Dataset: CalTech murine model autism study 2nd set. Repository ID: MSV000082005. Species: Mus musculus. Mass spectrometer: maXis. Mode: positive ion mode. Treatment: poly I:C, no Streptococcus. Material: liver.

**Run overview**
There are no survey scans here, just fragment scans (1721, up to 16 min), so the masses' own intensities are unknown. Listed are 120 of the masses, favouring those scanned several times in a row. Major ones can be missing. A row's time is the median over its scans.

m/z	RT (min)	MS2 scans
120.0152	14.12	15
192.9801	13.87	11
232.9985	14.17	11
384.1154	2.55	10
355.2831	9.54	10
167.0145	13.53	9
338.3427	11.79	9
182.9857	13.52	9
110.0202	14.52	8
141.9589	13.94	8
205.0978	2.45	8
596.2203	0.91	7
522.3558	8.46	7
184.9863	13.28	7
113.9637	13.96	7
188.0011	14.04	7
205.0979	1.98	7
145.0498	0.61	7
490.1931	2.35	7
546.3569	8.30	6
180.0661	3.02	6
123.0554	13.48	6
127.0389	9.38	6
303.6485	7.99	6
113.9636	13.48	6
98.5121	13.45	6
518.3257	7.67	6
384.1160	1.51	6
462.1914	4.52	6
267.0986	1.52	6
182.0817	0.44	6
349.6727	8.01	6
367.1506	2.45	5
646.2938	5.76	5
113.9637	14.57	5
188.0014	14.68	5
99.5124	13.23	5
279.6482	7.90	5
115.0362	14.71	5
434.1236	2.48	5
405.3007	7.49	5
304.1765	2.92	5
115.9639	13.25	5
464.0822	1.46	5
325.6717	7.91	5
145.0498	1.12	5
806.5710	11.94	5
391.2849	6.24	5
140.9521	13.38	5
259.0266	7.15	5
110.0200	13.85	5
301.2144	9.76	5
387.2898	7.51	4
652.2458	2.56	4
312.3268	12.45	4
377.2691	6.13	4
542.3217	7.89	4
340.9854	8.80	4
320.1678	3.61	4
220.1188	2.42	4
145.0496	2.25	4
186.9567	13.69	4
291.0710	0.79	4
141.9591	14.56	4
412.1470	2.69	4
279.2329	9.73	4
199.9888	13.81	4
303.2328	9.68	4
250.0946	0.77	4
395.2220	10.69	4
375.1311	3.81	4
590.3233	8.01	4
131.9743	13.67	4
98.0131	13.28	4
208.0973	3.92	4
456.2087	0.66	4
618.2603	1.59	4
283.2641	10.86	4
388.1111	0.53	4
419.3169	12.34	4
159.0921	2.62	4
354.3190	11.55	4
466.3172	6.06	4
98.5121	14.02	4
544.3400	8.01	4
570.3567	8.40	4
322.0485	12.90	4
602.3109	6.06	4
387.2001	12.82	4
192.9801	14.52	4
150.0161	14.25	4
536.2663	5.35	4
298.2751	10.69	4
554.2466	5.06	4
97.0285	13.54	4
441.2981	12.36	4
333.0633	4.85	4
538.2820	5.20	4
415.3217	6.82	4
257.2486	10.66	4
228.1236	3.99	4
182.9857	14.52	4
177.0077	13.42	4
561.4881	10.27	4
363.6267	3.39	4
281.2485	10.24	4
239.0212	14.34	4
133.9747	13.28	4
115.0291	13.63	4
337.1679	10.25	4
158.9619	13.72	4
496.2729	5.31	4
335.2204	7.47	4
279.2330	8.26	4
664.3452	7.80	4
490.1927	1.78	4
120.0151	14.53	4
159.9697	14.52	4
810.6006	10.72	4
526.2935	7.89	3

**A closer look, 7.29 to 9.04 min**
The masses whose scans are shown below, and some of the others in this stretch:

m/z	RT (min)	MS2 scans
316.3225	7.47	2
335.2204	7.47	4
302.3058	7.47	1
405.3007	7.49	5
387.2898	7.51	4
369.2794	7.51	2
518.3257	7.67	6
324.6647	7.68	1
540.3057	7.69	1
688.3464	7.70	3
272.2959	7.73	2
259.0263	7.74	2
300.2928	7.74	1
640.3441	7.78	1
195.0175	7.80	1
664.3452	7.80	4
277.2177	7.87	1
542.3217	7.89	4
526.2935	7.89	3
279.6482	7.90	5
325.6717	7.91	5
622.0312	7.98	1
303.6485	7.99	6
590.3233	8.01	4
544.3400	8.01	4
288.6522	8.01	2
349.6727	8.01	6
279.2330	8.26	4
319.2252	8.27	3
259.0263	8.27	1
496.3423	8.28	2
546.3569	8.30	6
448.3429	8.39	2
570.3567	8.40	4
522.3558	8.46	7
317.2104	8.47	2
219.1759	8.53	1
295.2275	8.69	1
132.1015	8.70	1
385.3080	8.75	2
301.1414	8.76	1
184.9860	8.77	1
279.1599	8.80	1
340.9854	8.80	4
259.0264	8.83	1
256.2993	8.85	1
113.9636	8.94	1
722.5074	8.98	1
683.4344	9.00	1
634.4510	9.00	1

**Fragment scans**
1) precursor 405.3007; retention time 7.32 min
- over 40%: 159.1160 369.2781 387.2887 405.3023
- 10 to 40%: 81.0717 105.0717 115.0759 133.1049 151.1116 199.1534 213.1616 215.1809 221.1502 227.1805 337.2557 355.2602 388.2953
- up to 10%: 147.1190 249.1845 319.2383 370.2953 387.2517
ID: Peaks explained: 387.2887 C25H39O3+, 369.2781 C25H37O2+. Ion formula C25H41O4+; adduct and structure open. Likely class: Steroids and steroid derivatives.

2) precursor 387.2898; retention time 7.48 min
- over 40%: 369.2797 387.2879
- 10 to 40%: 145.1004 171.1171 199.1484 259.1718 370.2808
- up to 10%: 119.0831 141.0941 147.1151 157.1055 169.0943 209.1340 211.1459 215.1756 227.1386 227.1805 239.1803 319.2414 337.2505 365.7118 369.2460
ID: Precursor loses H2O to 369.2797. Assigned ions: 369.2797 C25H37O2+, 199.1484 C15H19+, 145.1004 C11H13+. [M+H-2H2O]+ of C25H42O5; probably Cholic Acid, Methyl Ester, COC(=O)CCC(C)C1CCC2C3C(O)CC4CC(O)CCC4(C)C3CC(O)C12C or a near isomer.
Candidates for C25H42O5 [M+H-2H2O]+, with the chance of each: Cholic Acid, Methyl Ester, COC(=O)CCC(C)C1CCC2C3C(O)CC4CC(O)CCC4(C)C3CC(O)C12C, p=0.19; other, p=0.81

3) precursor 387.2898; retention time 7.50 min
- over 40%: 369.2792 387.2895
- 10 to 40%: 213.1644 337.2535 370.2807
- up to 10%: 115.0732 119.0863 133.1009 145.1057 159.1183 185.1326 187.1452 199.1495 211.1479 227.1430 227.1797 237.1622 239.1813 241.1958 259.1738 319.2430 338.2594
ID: Fragment formulas: 369.2792 C25H37O2+, 337.2535 C24H33O+. Ion formula C25H39O3+; adduct and structure open.

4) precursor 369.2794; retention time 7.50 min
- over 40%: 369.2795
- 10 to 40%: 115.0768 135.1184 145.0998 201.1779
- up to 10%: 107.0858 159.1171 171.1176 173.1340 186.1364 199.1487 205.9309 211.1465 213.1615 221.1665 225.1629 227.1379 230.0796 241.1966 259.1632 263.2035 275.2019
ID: Fragments: 171.1176 C13H15+, 159.1171 C12H15+, 115.0768 C6H11O2+. Ion formula probably C25H37O2+.

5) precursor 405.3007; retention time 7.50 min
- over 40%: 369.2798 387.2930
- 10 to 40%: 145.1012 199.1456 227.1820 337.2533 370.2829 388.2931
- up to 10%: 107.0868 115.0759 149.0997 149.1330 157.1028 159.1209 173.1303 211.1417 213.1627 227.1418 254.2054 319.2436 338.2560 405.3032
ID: Appears at about the same time as scan 2, and together they fit one molecule, C25H42O5, as [M+H-2H2O]+ there and [M+H-H2O]+ here. So this ion is probably C25H41O4+.

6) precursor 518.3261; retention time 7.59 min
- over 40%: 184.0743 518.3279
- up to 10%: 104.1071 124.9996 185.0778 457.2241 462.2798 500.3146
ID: Peaks explained: 184.0743 C5H15NO4P+, 124.9996 C2H6O4P+. Level 3: LPC 18:3 | C26H48NO7P | [M+H]+. Double-bond position and branching are not determined.

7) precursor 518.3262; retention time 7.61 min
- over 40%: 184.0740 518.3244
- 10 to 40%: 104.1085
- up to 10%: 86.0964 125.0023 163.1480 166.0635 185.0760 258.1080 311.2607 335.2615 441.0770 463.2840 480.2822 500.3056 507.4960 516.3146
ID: Level 3: LPC 18:3 | C26H48NO7P | [M+H]+.

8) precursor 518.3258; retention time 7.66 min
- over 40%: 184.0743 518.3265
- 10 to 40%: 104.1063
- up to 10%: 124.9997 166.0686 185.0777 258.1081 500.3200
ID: Fragments: 184.0743 C5H15NO4P+, 104.1063 C5H14NO+. Lipid: LPC 18:3 (C26H48NO7P, [M+H]+). The chain is known only by its carbons and double bonds.

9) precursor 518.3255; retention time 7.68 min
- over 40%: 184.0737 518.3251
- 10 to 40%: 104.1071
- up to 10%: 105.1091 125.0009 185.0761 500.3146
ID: Assigned ions: 500.3146 C26H47NO6P+, 184.0737 C5H15NO4P+, 125.0009 C2H6O4P+, 104.1071 C5H14NO+. Lipid: LPC 18:3 (C26H48NO7P, [M+H]+). Double-bond position and branching are not determined.

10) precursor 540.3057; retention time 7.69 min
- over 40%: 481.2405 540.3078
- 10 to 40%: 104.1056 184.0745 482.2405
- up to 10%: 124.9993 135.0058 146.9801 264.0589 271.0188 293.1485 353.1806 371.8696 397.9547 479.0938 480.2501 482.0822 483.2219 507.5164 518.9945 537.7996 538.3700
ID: Appears at about the same time as scan 6, and together they fit one molecule, C26H48NO7P, as [M+H]+ there and [M+Na]+ here. That would make the ion C26H48NNaO7P+.

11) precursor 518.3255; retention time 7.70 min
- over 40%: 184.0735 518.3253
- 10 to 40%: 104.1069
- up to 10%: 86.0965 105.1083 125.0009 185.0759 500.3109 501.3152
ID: Fragments: 500.3109 C26H47NO6P+, 184.0735 C5H15NO4P+, 125.0009 C2H6O4P+, 104.1069 C5H14NO+, 86.0965 C5H12N+. lysophosphatidylcholine; LPC 18:3; C26H48NO7P; [M+H]+. Double-bond position and branching are not determined.

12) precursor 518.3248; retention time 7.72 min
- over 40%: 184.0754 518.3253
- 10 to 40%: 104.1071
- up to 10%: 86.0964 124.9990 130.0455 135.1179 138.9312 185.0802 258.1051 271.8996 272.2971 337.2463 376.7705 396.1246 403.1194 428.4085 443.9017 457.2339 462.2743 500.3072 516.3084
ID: lysophosphatidylcholine; LPC 18:3; C26H48NO7P; [M+H]+. Double-bond position and branching are not determined.

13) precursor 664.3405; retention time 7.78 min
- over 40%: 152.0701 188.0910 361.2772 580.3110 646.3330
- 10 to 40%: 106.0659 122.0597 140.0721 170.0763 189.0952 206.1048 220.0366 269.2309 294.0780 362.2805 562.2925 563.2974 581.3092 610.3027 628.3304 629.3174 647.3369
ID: Precursor loses H2O to 646.3330. Assigned product ions: 646.3330 C31H53NO11P+, 188.0910 C8H14NO4+, 152.0701 C8H10NO2+. Likely formula C31H54NO12P ([M+H]+, ion C31H55NO12P+).
Candidates for C31H54NO12P [M+H]+, with the chance of each: CCCCCC=CCC=CCC=CCC=CCCCC(=O)OC(CO)COP(=O)(O)OCCNCC1(O)OCC(O)C(O)C1O (in silico), p=0.08; CCCCCC=CCC=CCC=CCC=CCCCC(=O)OCC(O)COP(=O)(O)OCCNCC1(O)OCC(O)C(O)C1O (in silico), p=0.06; other, p=0.86

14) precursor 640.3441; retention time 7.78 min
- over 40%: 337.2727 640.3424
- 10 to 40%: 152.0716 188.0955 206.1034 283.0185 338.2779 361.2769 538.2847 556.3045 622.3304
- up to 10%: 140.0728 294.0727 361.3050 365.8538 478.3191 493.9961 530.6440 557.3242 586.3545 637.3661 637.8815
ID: Precursor loses H2O to 622.3304. Likely formula C29H54NO12P ([M+H]+, ion C29H55NO12P+). Likely class: Glycerophospholipids. This scan alone may not settle the call.
Candidates for C29H54NO12P [M+H]+, with the chance of each: CCCCCC=CCC=CCCCCCCCC(=O)OCC(O)COP(=O)(O)OCCNCC1(O)OCC(O)C(O)C1O, p=0.36; CCCCCC=CCC=CCCCCCCCC(=O)OC(CO)COP(=O)(O)OCCNCC1(O)OCC(O)C(O)C1O, p=0.22; Hexosyl LPE 18:2, CCCCCC=CCC=CCCCCCCCC(=O)OC(CO)COP(=O)(O)OCCNC1OC(CO)C(O)C(O)C1O, p=0.05; other, p=0.37

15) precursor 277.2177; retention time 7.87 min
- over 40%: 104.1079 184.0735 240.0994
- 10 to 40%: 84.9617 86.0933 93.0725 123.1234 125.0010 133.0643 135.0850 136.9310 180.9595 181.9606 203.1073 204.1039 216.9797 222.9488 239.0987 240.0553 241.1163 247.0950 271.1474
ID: Formula: undetermined. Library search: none.

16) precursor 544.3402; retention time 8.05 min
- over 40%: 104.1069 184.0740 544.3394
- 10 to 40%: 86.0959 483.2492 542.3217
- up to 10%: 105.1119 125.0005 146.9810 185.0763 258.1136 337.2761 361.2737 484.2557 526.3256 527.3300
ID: Fragment formulas: 184.0740 C5H15NO4P+, 104.1069 C5H14NO+, 86.0959 C5H12N+. Lipid LPC 20:4 (C28H50NO7P, [M+H]+); chains and positions are not fixed.

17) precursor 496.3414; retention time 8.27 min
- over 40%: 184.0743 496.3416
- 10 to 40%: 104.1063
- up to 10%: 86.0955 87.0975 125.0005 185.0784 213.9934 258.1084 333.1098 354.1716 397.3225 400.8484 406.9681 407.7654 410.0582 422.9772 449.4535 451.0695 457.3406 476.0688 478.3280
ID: lysophosphatidylcholine; LPC 16:0; C24H50NO7P; [M+H]+.

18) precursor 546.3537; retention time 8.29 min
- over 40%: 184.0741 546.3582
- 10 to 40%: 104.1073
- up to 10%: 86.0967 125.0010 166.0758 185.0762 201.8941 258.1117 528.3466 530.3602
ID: Assigned product ions: 528.3466 C28H51NO6P+, 184.0741 C5H15NO4P+, 125.0010 C2H6O4P+, 104.1073 C5H14NO+. LPC 20:3, C28H52NO7P, [M+H]+; lysophosphatidylcholine by its class-specific fragments. Double-bond position and branching are not determined.

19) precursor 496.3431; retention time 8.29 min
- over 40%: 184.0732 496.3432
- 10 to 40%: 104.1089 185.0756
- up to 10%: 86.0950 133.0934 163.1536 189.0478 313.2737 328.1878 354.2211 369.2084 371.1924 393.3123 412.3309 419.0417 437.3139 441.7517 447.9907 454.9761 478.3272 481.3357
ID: Peaks explained: 478.3272 C24H49NO6P+, 313.2737 C19H37O3+, 184.0732 C5H15NO4P+. Ion formula C24H51NO7P+; adduct and structure open. Likely class: Glycerophospholipids.

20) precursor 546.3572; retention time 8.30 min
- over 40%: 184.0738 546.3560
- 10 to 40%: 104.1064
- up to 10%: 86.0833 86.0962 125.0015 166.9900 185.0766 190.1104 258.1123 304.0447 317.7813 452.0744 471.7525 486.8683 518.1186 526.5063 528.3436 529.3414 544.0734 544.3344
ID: Peaks explained: 184.0738 C5H15NO4P+, 104.1064 C5H14NO+. Level 3: LPC 20:3 | C28H52NO7P | [M+H]+. Double-bond position and branching are not determined.

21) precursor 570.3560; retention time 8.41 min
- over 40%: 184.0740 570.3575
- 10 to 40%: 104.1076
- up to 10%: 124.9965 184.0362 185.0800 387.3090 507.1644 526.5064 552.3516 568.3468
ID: Peaks explained: 184.0740 C5H15NO4P+, 104.1076 C5H14NO+. LPC 22:5, C30H52NO7P, [M+H]+; lysophosphatidylcholine by its class-specific fragments.

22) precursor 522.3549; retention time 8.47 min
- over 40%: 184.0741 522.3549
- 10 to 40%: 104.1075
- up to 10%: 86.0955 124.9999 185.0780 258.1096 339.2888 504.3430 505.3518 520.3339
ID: Peaks explained: 184.0741 C5H15NO4P+, 104.1075 C5H14NO+. lysophosphatidylcholine; LPC 18:1; C26H52NO7P; [M+H]+. Double-bond position and branching are not determined.

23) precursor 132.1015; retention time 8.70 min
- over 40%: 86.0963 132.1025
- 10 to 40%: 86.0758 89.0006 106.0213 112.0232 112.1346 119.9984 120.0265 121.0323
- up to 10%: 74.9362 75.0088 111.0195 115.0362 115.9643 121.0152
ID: Precursor loses CH2O2 to 86.0963. Likely formula C6H13NO2 ([M+H]+, ion C6H14NO2+).

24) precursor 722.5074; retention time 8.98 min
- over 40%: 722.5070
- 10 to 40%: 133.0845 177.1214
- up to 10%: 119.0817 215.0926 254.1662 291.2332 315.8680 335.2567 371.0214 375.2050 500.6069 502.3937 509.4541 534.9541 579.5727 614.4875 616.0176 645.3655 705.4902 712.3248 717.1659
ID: Ion formula probably C37H72NO12+. This scan alone may not settle the call.

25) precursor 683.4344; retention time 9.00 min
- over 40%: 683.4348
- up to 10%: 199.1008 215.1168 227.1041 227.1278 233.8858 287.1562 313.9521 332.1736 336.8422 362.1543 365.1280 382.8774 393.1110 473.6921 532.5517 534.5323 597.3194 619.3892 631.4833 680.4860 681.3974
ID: Ion formula probably C35H64NaO11+. This ion alone may not settle the call.

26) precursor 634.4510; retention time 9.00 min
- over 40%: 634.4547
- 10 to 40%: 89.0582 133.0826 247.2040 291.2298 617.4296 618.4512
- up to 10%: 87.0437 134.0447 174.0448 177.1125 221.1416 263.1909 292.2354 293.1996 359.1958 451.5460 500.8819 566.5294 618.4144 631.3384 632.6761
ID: Peaks explained: 617.4296 C33H61O10+, 177.1125 C8H17O4+, 87.0437 C4H7O2+. Ion formula probably C33H64NO10+.

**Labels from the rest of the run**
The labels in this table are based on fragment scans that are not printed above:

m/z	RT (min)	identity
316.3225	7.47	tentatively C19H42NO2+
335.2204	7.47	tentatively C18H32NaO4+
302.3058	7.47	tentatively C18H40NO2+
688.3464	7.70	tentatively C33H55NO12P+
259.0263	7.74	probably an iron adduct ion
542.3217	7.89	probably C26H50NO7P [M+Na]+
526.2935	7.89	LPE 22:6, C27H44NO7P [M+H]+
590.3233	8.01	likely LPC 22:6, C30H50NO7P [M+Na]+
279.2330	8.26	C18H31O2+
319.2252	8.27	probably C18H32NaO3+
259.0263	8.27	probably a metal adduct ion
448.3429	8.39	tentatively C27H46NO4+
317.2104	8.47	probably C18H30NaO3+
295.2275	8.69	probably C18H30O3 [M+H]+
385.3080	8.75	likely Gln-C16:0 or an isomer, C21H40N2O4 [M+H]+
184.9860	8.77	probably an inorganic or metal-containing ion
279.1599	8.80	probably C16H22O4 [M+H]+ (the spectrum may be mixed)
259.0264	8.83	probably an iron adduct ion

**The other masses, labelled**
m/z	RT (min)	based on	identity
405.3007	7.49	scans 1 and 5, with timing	probably [M+H-H2O]+ of the molecule that gives 387.2898 (likely Cholic Acid, Methyl Ester or an isomer)
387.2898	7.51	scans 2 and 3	likely Cholic Acid, Methyl Ester or an isomer, C25H42O5 [M+H-2H2O]+
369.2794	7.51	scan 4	tentatively C25H37O2+
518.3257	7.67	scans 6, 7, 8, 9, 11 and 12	LPC 18:3, C26H48NO7P [M+H]+
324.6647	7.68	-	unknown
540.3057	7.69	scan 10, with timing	probably [M+Na]+ of the molecule that gives 518.3257 (LPC 18:3)
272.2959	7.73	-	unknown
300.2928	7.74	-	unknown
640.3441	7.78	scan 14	probably C29H54NO12P [M+H]+
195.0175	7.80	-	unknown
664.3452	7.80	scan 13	probably C31H54NO12P [M+H]+
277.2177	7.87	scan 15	unknown
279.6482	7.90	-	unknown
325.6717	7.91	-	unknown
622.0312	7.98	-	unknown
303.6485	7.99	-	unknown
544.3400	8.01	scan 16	LPC 20:4, C28H50NO7P [M+H]+
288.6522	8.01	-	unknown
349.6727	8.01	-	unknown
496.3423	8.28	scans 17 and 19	LPC 16:0, C24H50NO7P [M+H]+
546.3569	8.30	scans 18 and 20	LPC 20:3, C28H52NO7P [M+H]+
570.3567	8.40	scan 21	LPC 22:5, C30H52NO7P [M+H]+
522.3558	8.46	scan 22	LPC 18:1, C26H52NO7P [M+H]+
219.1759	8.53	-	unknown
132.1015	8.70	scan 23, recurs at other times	probably C6H13NO2 [M+H]+ (perhaps background, or a peak's tail)
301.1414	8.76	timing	probably [M+Na]+ of the molecule that gives 279.1599 (C16H22O4)
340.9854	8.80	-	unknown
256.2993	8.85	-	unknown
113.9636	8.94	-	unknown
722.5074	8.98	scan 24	tentatively C37H72NO12+
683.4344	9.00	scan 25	tentatively C35H64NaO11+
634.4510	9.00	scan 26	tentatively C33H64NO10+

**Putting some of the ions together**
- At 7.51 min, 2 masses probably come from one molecule, likely Cholic Acid, Methyl Ester or an isomer (C25H42O5): 387.2898 [M+H-2H2O]+ and 405.3007 [M+H-H2O]+.
- At 7.67 min, 2 masses probably come from one molecule, LPC 18:3 (C26H48NO7P): 518.3257 [M+H]+ and 540.3057 [M+Na]+.
- At 8.80 min, 2 masses probably come from one molecule, C16H22O4: 279.1599 [M+H]+ and 301.1414 [M+Na]+.